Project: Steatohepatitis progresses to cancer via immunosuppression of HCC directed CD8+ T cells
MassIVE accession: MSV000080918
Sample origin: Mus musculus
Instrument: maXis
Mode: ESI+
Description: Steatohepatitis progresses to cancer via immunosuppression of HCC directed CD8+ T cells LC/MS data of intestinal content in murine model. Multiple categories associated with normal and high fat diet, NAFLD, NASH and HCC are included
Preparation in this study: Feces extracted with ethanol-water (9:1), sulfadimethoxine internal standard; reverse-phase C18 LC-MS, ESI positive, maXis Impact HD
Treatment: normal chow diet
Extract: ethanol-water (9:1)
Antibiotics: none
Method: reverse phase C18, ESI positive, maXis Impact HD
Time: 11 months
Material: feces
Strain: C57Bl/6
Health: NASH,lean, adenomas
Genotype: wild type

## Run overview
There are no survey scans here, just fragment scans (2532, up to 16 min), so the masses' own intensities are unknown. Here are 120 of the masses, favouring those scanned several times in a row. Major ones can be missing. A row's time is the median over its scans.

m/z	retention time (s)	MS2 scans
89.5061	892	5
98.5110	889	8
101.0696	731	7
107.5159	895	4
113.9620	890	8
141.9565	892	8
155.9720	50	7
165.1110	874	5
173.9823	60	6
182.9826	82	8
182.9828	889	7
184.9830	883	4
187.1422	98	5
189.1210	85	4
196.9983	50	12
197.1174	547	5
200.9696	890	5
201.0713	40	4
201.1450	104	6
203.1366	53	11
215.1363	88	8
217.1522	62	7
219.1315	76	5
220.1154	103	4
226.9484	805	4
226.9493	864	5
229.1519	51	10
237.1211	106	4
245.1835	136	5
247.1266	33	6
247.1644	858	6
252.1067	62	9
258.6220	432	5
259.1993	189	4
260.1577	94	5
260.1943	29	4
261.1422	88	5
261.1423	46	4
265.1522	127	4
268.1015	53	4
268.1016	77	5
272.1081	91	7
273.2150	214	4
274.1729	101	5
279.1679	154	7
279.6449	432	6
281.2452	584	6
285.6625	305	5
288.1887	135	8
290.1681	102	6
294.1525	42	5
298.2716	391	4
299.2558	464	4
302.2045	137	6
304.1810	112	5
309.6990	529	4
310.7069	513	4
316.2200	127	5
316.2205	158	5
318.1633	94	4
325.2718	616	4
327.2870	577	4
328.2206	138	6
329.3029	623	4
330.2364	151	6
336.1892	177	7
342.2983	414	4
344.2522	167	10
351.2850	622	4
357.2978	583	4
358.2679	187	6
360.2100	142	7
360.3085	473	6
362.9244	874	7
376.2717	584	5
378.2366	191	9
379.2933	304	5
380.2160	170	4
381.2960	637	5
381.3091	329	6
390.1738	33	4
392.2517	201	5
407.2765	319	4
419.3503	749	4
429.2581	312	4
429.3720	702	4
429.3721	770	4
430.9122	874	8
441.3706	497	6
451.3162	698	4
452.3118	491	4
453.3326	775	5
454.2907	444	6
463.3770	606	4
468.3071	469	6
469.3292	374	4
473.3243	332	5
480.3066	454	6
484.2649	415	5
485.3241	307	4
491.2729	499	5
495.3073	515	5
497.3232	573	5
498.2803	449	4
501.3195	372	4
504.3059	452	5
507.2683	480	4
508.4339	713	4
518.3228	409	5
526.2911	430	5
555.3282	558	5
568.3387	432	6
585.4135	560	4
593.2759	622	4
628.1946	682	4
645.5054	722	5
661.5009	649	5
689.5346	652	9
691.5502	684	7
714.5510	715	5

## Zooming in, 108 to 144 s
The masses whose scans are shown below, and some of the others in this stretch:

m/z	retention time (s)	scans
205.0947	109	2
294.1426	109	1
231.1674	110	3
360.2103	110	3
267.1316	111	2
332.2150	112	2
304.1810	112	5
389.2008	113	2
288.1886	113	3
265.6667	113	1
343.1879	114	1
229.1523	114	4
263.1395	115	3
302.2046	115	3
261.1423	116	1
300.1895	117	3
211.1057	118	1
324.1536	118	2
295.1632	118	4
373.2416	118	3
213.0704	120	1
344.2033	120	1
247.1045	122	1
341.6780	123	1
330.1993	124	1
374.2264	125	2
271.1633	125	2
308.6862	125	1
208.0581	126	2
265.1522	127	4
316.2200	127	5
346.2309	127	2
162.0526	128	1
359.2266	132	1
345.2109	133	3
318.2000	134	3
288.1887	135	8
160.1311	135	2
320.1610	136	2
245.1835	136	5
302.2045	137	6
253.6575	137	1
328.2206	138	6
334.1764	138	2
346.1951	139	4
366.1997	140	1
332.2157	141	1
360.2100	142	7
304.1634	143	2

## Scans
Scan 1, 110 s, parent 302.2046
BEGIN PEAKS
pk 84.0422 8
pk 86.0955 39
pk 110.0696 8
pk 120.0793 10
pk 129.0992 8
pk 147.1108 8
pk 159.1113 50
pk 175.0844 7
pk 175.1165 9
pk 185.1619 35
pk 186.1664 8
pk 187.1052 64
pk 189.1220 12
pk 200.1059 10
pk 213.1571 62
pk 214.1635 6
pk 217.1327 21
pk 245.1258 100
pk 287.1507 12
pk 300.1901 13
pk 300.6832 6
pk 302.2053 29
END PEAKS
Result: Best ion formula, uncertain: C14H28N3O4+. Confidence 0.68.
Peak formulas, by exact mass:
  86.0955: C5H12N+
  110.0696: C5H8N3+
  120.0793: C8H10N+
  147.1108: C6H15N2O2+
  159.1113: C7H15N2O2+
  185.1619: C10H21N2O+
  187.1052: C8H15N2O3+
  189.1220: C8H17N2O3+
  213.1571: C11H21N2O2+ loss of C3H7NO2
  217.1327: C13H17N2O+
  302.2053: C14H28N3O4+ precursor

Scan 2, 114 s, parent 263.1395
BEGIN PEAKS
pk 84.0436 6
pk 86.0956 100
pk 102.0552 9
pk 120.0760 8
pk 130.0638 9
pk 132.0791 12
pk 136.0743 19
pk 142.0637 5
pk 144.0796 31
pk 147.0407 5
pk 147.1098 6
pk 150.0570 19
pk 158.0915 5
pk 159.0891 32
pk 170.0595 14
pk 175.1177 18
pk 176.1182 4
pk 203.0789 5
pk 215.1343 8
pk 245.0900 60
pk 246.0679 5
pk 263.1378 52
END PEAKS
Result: Low-mass fragments fit 144.0796 C10H10N+, 130.0638 C9H8N+, 102.0552 C4H8NO2+, 86.0956 C5H12N+, 84.0436 C4H6NO+. Often a marker: 86.0956 (leucine or isoleucine immonium); isomers are possible. No formula scored well. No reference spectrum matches.

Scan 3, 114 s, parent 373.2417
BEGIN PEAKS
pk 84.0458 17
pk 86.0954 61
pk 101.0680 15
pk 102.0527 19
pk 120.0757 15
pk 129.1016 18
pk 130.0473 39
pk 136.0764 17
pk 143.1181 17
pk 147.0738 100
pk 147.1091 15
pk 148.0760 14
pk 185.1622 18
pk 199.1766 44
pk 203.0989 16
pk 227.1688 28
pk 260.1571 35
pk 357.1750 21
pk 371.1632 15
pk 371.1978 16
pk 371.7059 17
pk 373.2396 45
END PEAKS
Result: Low-mass fragments fit 129.1016 C6H13N2O+, 86.0954 C5H12N+. Often a marker: 86.0954 (leucine or isoleucine immonium); isomers are possible. No formula scored well. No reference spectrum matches.

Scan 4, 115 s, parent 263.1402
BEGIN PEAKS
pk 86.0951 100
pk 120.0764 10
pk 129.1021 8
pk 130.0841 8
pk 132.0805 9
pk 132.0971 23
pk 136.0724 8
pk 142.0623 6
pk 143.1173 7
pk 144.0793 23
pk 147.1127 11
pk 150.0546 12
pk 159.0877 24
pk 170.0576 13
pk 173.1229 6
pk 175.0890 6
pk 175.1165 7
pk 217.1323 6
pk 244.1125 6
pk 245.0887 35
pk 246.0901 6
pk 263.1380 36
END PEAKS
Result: Likely formula C11H22N2O3S ([M+H]+, ion C11H23N2O3S+). This scan alone may not settle the call. Confidence 0.83.
Peak formulas, by exact mass:
  86.0951: C5H12N+
  129.1021: C6H13N2O+
  130.0841: C6H12NO2+
  132.0805: C9H10N+
  143.1173: C7H15N2O+
  144.0793: C10H10N+
  175.0890: C7H15N2OS+ loss of C4H8O2
  263.1380: C11H23N2O3S+ precursor

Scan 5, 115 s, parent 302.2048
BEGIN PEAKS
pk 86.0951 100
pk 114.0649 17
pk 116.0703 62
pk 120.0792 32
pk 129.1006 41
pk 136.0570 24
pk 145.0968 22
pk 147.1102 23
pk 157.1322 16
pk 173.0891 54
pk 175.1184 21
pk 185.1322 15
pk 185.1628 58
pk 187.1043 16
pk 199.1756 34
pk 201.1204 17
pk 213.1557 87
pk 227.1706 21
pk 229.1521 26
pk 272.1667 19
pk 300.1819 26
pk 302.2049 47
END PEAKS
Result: Best ion formula, uncertain: C14H28N3O4+. This scan alone may not settle the call. Confidence 0.74.
Peak formulas, by exact mass:
  86.0951: C5H12N+
  114.0649: C4H8N3O+
  116.0703: C5H10NO2+
  120.0792: C8H10N+
  129.1006: C6H13N2O+
  145.0968: C6H13N2O2+
  157.1322: C8H17N2O+
  185.1628: C10H21N2O+
  201.1204: C9H17N2O3+
  229.1521: C11H21N2O3+ loss of C3H7NO
  302.2049: C14H28N3O4+ precursor

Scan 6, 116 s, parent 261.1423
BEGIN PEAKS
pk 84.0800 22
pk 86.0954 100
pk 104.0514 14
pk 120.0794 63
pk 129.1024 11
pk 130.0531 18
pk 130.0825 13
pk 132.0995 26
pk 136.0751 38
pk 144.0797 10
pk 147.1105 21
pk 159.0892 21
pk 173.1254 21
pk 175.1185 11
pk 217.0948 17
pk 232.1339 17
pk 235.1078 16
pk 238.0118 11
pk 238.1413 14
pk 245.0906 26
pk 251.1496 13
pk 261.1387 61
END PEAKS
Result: Neutral losses: C5H7NO3 to 132.0995. Low-mass fragments fit 147.1105 C6H15N2O2+, 144.0797 C10H10N+, 120.0794 C8H10N+, 86.0954 C5H12N+, 84.0800 C5H10N+. Often a marker: 120.0794 (phenylalanine immonium), 86.0954 (leucine or isoleucine immonium), 84.0800 (lysine or pipecolate immonium); isomers are possible. Formula candidates: C11H21N2O5+, score 0.09. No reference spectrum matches.

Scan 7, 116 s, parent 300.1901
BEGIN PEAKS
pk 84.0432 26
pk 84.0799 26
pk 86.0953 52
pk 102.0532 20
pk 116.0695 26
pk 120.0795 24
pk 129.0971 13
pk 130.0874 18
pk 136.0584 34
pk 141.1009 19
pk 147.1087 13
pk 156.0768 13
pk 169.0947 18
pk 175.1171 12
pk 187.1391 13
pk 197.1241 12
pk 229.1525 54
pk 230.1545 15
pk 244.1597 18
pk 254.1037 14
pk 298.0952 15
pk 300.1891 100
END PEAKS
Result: Best ion formula, uncertain: C14H26N3O4+. Confidence 0.57.
Peak formulas, by exact mass:
  84.0432: C4H6NO+
  84.0799: C5H10N+
  86.0953: C5H12N+
  102.0532: C4H8NO2+
  116.0695: C5H10NO2+
  120.0795: C8H10N+
  136.0584: C4H10NO4+
  141.1009: C7H13N2O+
  169.0947: C8H13N2O2+
  229.1525: C11H21N2O3+ loss of C3H5NO
  300.1891: C14H26N3O4+ precursor

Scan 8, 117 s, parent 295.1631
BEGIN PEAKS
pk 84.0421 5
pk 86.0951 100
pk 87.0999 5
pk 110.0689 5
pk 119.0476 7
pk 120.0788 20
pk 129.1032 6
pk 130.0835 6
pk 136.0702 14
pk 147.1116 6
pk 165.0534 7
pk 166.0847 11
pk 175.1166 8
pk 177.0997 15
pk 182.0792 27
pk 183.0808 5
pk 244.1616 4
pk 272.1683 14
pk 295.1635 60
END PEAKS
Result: Tentatively H-Leu-Tyr-OH, CC(C)CC(N)C(=O)NC(Cc1ccc(O)cc1)C(=O)O or a related isomer (C15H22N2O4, [M+H]+). Confidence 0.64. Likely class: Carboxylic acids and derivatives.
Peak formulas, by exact mass:
  86.0951: C5H12N+
  119.0476: C8H7O+
  120.0788: C8H10N+
  147.1116: C6H15N2O2+
  165.0534: C9H9O3+
  166.0847: C9H12NO2+
  177.0997: C10H13N2O+
  182.0792: C9H12NO3+
  295.1635: C15H23N2O4+ precursor

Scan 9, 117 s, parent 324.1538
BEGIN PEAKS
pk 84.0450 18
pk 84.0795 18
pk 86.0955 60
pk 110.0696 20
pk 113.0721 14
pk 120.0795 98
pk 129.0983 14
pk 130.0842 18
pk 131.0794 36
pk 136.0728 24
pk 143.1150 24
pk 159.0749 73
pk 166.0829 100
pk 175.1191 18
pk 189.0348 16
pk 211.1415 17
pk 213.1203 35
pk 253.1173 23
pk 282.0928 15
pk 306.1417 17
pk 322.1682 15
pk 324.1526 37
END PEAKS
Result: Likely Ala-Ser-Phe, CC(N)C(=O)NC(CO)C(=O)NC(Cc1ccccc1)C(=O)O or a close isomer (C15H21N3O5, [M+H]+). Confidence 0.70.
Peak formulas, by exact mass:
  84.0795: C5H10N+
  86.0955: C5H12N+
  110.0696: C5H8N3+
  120.0795: C8H10N+
  130.0842: C6H12NO2+
  131.0794: C5H11N2O2+
  159.0749: C6H11N2O3+
  211.1415: C11H19N2O2+
  213.1203: C10H17N2O3+
  253.1173: C12H17N2O4+ loss of C3H5NO
  306.1417: C15H20N3O4+ loss of H2O
  324.1526: C15H22N3O5+ precursor

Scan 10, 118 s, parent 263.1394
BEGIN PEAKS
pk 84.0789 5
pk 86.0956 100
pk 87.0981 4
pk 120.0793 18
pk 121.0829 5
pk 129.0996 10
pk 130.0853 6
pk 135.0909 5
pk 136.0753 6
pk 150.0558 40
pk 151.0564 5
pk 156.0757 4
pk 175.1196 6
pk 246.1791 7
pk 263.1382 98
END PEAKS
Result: Best ion formula, uncertain: C11H23N2O3S+. Confidence 0.51.
Candidates for C11H22N2O3S [M+H]+, with the chance of each:
  Leu-met, CSCCC(NC(=O)C(N)CC(C)C)C(=O)O (0.09)
  H-Ile-Met-OH, CCC(C)C(N)C(=O)NC(CCSC)C(=O)O (0.03)
  something else (0.88)
Peak formulas, by exact mass:
  84.0789: C5H10N+
  86.0956: C5H12N+
  120.0793: C8H10N+
  130.0853: C6H12NO2+
  135.0909: C8H11N2+
  136.0753: C8H10NO+
  263.1382: C11H23N2O3S+ precursor

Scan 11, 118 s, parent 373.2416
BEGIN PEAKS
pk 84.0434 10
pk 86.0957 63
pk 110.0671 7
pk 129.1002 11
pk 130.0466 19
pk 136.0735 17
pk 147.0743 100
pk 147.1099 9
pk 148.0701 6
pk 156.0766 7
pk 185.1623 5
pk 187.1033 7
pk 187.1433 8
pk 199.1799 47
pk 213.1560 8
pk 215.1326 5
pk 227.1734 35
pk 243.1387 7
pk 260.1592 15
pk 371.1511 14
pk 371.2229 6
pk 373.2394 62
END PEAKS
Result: Best ion formula, uncertain: C17H33N4O5+. Confidence 0.58.
Candidates for C17H32N4O5 [M+H]+, with the chance of each:
  Ile-Ile-Gln, CCC(C)C(N)C(=O)NC(C(=O)NC(CCC(N)=O)C(=O)O)C(C)CC (0.21)
  Leu-Leu-Gln, CC(C)CC(N)C(=O)NC(CC(C)C)C(=O)NC(CCC(N)=O)C(=O)O (0.10)
  Ile-Leu-Gln, CCC(C)C(N)C(=O)NC(CC(C)C)C(=O)NC(CCC(N)=O)C(=O)O (0.07)
  Leu-Ile-Gln, CCC(C)C(NC(=O)C(N)CC(C)C)C(=O)NC(CCC(N)=O)C(=O)O (0.07)
  something else (0.55)
Peak formulas, by exact mass:
  84.0434: C4H6NO+
  86.0957: C5H12N+
  129.1002: C6H13N2O+
  147.0743: C5H11N2O3+
  148.0701: C4H10N3O3+
  185.1623: C10H21N2O+
  187.1433: C9H19N2O2+
  199.1799: C11H23N2O+
  227.1734: C12H23N2O2+
  260.1592: C11H22N3O4+
  373.2394: C17H33N4O5+ precursor

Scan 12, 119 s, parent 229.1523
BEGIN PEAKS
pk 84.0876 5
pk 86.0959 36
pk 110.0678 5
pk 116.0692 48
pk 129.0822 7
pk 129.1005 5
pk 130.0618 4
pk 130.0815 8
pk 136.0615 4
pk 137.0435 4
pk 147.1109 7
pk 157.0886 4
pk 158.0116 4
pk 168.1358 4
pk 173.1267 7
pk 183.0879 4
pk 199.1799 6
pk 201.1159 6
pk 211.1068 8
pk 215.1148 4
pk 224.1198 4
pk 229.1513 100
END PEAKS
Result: Likely formula C11H20N2O3 ([M+H]+, ion C11H21N2O3+). Confidence 0.90. Likely class: Carboxylic acids and derivatives. This scan alone may not settle the call.
Peak formulas, by exact mass:
  86.0959: C5H12N+
  116.0692: C5H10NO2+
  129.1005: C6H13N2O+
  147.1109: C6H15N2O2+ loss of C5H6O
  168.1358: C10H18NO+ loss of CH3NO2
  173.1267: C8H17N2O2+ loss of C3H4O
  229.1513: C11H21N2O3+ precursor

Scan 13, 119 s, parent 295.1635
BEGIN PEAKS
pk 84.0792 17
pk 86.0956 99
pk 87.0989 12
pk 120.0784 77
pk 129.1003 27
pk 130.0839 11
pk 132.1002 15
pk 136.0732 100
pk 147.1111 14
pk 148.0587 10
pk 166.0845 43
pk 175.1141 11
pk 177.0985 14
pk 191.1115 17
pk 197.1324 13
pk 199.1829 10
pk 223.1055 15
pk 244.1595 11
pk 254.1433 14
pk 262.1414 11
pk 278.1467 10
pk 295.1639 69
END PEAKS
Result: Ion formula C15H23N2O4+; adduct and structure open.

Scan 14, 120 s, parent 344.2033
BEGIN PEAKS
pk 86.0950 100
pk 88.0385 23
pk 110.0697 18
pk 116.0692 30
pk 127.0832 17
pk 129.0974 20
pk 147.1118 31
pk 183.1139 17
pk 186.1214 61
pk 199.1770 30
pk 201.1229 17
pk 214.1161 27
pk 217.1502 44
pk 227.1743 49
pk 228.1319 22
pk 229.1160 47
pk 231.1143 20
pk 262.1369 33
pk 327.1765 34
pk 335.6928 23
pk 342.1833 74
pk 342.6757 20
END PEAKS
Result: Neutral losses: NH3 to 327.1765. Low-mass fragments fit 116.0692 C5H10NO2+, 110.0697 C5H8N3+, 88.0385 C3H6NO2+, 86.0950 C5H12N+. Often a marker: 110.0697 (histidine immonium), 86.0950 (leucine or isoleucine immonium); isomers are possible. No formula scored well. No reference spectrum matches.

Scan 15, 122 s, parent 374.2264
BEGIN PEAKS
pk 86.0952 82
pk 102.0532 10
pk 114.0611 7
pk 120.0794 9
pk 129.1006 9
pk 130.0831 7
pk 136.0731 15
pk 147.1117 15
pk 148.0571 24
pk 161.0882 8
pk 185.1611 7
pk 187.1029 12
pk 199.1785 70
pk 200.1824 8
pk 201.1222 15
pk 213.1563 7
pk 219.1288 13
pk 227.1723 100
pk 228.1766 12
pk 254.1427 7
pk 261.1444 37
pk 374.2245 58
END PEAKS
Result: Likely formula C17H31N3O6 ([M+H]+, ion C17H32N3O6+). Confidence 0.96.
Candidates for C17H31N3O6 [M+H]+, with the chance of each:
  Leu-Leu-Glu, CC(C)CC(N)C(=O)NC(CC(C)C)C(=O)NC(CCC(=O)O)C(=O)O (0.09)
  Ile-Ile-Glu, CCC(C)C(N)C(=O)NC(C(=O)NC(CCC(=O)O)C(=O)O)C(C)CC (0.05)
  Leu-Ile-Glu, CCC(C)C(NC(=O)C(N)CC(C)C)C(=O)NC(CCC(=O)O)C(=O)O (0.04)
  Ile-Leu-Glu, CCC(C)C(N)C(=O)NC(CC(C)C)C(=O)NC(CCC(=O)O)C(=O)O (0.04)
  something else (0.78)
Peak formulas, by exact mass:
  86.0952: C5H12N+
  102.0532: C4H8NO2+
  120.0794: C8H10N+
  129.1006: C6H13N2O+
  147.1117: C6H15N2O2+
  199.1785: C11H23N2O+
  201.1222: C9H17N2O3+
  227.1723: C12H23N2O2+
  374.2245: C17H32N3O6+ precursor

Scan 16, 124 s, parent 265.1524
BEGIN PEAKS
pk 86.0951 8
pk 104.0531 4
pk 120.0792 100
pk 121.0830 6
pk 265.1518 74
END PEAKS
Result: Likely formula C14H20N2O3 ([M+H]+, ion C14H21N2O3+). This scan alone may not settle the call. Confidence 0.72.
Candidates for C14H20N2O3 [M+H]+, with the chance of each:
  Phenylalanylvaline, CC(C)C(NC(=O)C(N)Cc1ccccc1)C(=O)O (0.10)
  something else (0.90)
Peak formulas, by exact mass:
  86.0951: C5H12N+
  120.0792: C8H10N+
  265.1518: C14H21N2O3+ precursor

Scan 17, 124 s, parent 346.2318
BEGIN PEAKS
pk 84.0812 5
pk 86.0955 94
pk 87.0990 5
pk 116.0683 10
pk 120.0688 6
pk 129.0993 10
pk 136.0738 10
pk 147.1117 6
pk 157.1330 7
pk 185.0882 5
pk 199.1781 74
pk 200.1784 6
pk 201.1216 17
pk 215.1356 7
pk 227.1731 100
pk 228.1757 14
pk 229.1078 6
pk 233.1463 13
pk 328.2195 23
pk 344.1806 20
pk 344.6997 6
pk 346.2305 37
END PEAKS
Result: Likely formula C16H31N3O5 ([M+H]+, ion C16H32N3O5+). This scan alone may not settle the call. Confidence 0.87.
Peak formulas, by exact mass:
  84.0812: C5H10N+
  86.0955: C5H12N+
  136.0738: C8H10NO+
  147.1117: C6H15N2O2+
  157.1330: C8H17N2O+
  199.1781: C11H23N2O+
  201.1216: C9H17N2O3+
  227.1731: C12H23N2O2+
  233.1463: C10H21N2O4+
  328.2195: C16H30N3O4+ loss of H2O
  346.2305: C16H32N3O5+ precursor

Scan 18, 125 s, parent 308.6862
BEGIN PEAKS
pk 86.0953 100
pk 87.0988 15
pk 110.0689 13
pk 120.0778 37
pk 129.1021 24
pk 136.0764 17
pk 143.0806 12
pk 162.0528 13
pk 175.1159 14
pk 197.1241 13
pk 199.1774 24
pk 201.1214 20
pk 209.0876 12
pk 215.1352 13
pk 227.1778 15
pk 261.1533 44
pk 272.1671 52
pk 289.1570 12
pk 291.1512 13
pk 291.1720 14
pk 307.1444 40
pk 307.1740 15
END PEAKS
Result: Low-mass fragments fit 86.0953 C5H12N+. Often a marker: 86.0953 (leucine or isoleucine immonium); isomers are possible. No formula scored well. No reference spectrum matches.

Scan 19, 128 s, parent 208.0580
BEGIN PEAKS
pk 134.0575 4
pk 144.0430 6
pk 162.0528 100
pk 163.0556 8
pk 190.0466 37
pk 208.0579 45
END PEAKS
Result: Likely formula C10H9NO4 ([M+H]+, ion C10H10NO4+). Confidence 0.98.
Candidates for C10H9NO4 [M+H]+, with the chance of each:
  2-(6-hydroxy-2-oxo-1,3-dihydroindol-3-yl)acetic acid, O=C(O)CC1C(=O)Nc2cc(O)ccc21 (0.08)
  2-(7-hydroxy-2-oxo-1,3-dihydroindol-3-yl)acetic acid, O=C(O)CC1C(=O)Nc2c(O)cccc21 (0.07)
  2-(5-hydroxy-2-oxo-1,3-dihydroindol-3-yl)acetic acid, O=C(O)CC1C(=O)Nc2ccc(O)cc21 (in silico) (0.05)
  something else (0.80)
Peak formulas, by exact mass:
  144.0430: C9H6NO+ loss of CH2O2 + H2O
  162.0528: C9H8NO2+ loss of CH2O2
  208.0579: C10H10NO4+ precursor

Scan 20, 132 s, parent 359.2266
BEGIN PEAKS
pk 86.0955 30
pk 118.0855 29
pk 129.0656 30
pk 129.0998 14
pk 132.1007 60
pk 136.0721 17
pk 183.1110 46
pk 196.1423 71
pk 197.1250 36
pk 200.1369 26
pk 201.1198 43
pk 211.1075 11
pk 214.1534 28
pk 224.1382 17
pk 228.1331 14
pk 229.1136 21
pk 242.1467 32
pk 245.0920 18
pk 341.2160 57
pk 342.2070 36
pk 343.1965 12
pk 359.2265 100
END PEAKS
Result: Likely formula C16H30N4O5 ([M+H]+, ion C16H31N4O5+). Confidence 0.96.
Peak formulas, by exact mass:
  86.0955: C5H12N+
  118.0855: C5H12NO2+
  129.0656: C5H9N2O2+
  132.1007: C6H14NO2+
  183.1110: C9H15N2O2+
  196.1423: C10H18N3O+
  200.1369: C9H18N3O2+
  211.1075: C13H13N3+•
  214.1534: C10H20N3O2+
  224.1382: C11H18N3O2+
  228.1331: C10H18N3O3+
  242.1467: C11H20N3O3+
  341.2160: C16H29N4O4+ loss of H2O
  343.1965: C15H27N4O5+ loss of CH4
  359.2265: C16H31N4O5+ precursor

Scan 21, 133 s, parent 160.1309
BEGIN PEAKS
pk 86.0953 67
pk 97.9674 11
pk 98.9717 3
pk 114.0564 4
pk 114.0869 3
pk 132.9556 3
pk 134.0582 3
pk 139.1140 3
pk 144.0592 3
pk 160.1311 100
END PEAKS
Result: Ion formula C8H18NO2+; adduct and structure open. Confidence 0.99.
Peak formulas, by exact mass:
  86.0953: C5H12N+ loss of C3H6O2
  160.1311: C8H18NO2+ precursor

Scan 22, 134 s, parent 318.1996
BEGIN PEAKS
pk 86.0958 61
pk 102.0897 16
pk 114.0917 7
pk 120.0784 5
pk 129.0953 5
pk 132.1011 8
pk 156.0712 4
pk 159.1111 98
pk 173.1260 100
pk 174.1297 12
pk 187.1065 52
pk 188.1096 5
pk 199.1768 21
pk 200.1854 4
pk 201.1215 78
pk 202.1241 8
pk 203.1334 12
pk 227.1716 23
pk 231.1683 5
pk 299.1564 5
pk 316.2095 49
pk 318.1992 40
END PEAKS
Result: Likely formula C14H27N3O5 ([M+H]+, ion C14H28N3O5+). Confidence 0.99. Likely class: Carboxylic acids and derivatives.
Peak formulas, by exact mass:
  86.0958: C5H12N+
  102.0897: C5H12NO+
  132.1011: C6H14NO2+
  159.1111: C7H15N2O2+
  173.1260: C8H17N2O2+
  187.1065: C8H15N2O3+
  201.1215: C9H17N2O3+
  231.1683: C11H23N2O3+ loss of C3H5NO2
  318.1992: C14H28N3O5+ precursor

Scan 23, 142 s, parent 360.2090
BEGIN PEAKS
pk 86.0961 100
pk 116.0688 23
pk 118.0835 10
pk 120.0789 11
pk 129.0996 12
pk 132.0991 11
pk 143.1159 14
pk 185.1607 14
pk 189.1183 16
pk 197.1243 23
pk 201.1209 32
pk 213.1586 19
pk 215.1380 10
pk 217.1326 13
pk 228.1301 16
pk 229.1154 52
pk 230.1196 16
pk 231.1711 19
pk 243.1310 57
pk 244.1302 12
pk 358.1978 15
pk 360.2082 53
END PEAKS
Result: Likely formula C16H29N3O6 ([M+H]+, ion C16H30N3O6+). Confidence 0.91.
Peak formulas, by exact mass:
  86.0961: C5H12N+
  116.0688: C5H10NO2+
  120.0789: C8H10N+
  143.1159: C7H15N2O+
  201.1209: C9H17N2O3+
  213.1586: C11H21N2O2+
  215.1380: C10H19N2O3+
  217.1326: C13H17N2O+
  229.1154: C10H17N2O4+
  231.1711: C14H21N3+•
  243.1310: C11H19N2O4+
  244.1302: C15H18NO2+
  360.2082: C16H30N3O6+ precursor

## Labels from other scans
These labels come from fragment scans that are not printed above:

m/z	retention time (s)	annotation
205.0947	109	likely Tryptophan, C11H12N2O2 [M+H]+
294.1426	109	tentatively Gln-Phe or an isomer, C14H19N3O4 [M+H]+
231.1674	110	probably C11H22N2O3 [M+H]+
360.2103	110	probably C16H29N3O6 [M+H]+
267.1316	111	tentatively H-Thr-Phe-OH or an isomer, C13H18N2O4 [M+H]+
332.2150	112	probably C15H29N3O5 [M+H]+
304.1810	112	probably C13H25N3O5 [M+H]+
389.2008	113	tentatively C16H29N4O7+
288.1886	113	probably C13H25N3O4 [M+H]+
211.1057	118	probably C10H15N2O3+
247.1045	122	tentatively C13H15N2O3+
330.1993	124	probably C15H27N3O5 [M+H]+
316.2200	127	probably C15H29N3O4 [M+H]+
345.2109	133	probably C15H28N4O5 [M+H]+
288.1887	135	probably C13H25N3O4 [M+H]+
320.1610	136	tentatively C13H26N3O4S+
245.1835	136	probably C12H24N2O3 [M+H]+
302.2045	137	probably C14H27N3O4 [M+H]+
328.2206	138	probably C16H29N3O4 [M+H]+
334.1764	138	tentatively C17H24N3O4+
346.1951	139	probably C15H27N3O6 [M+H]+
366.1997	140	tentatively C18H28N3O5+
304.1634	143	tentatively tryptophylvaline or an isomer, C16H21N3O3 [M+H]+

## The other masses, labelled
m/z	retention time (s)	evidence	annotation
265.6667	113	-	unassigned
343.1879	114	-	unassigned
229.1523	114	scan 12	probably C11H20N2O3 [M+H]+
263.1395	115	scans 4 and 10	probably C11H22N2O3S [M+H]+
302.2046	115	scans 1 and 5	tentatively C14H28N3O4+
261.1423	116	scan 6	unassigned
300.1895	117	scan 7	tentatively C14H26N3O4+
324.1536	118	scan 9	likely Ala-Ser-Phe or an isomer, C15H21N3O5 [M+H]+
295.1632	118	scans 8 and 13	tentatively H-Leu-Tyr-OH or an isomer, C15H22N2O4 [M+H]+
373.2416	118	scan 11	tentatively C17H33N4O5+
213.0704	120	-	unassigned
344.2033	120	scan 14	unassigned
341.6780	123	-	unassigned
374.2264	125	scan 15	probably C17H31N3O6 [M+H]+
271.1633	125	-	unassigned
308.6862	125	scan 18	unassigned
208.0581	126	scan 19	probably C10H9NO4 [M+H]+
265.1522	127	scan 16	probably C14H20N2O3 [M+H]+
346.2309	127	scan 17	probably C16H31N3O5 [M+H]+
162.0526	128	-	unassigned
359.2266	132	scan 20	probably C16H30N4O5 [M+H]+
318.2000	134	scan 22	probably C14H27N3O5 [M+H]+
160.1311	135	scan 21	C8H18NO2+
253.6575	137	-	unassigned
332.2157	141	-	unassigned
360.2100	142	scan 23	probably C16H29N3O6 [M+H]+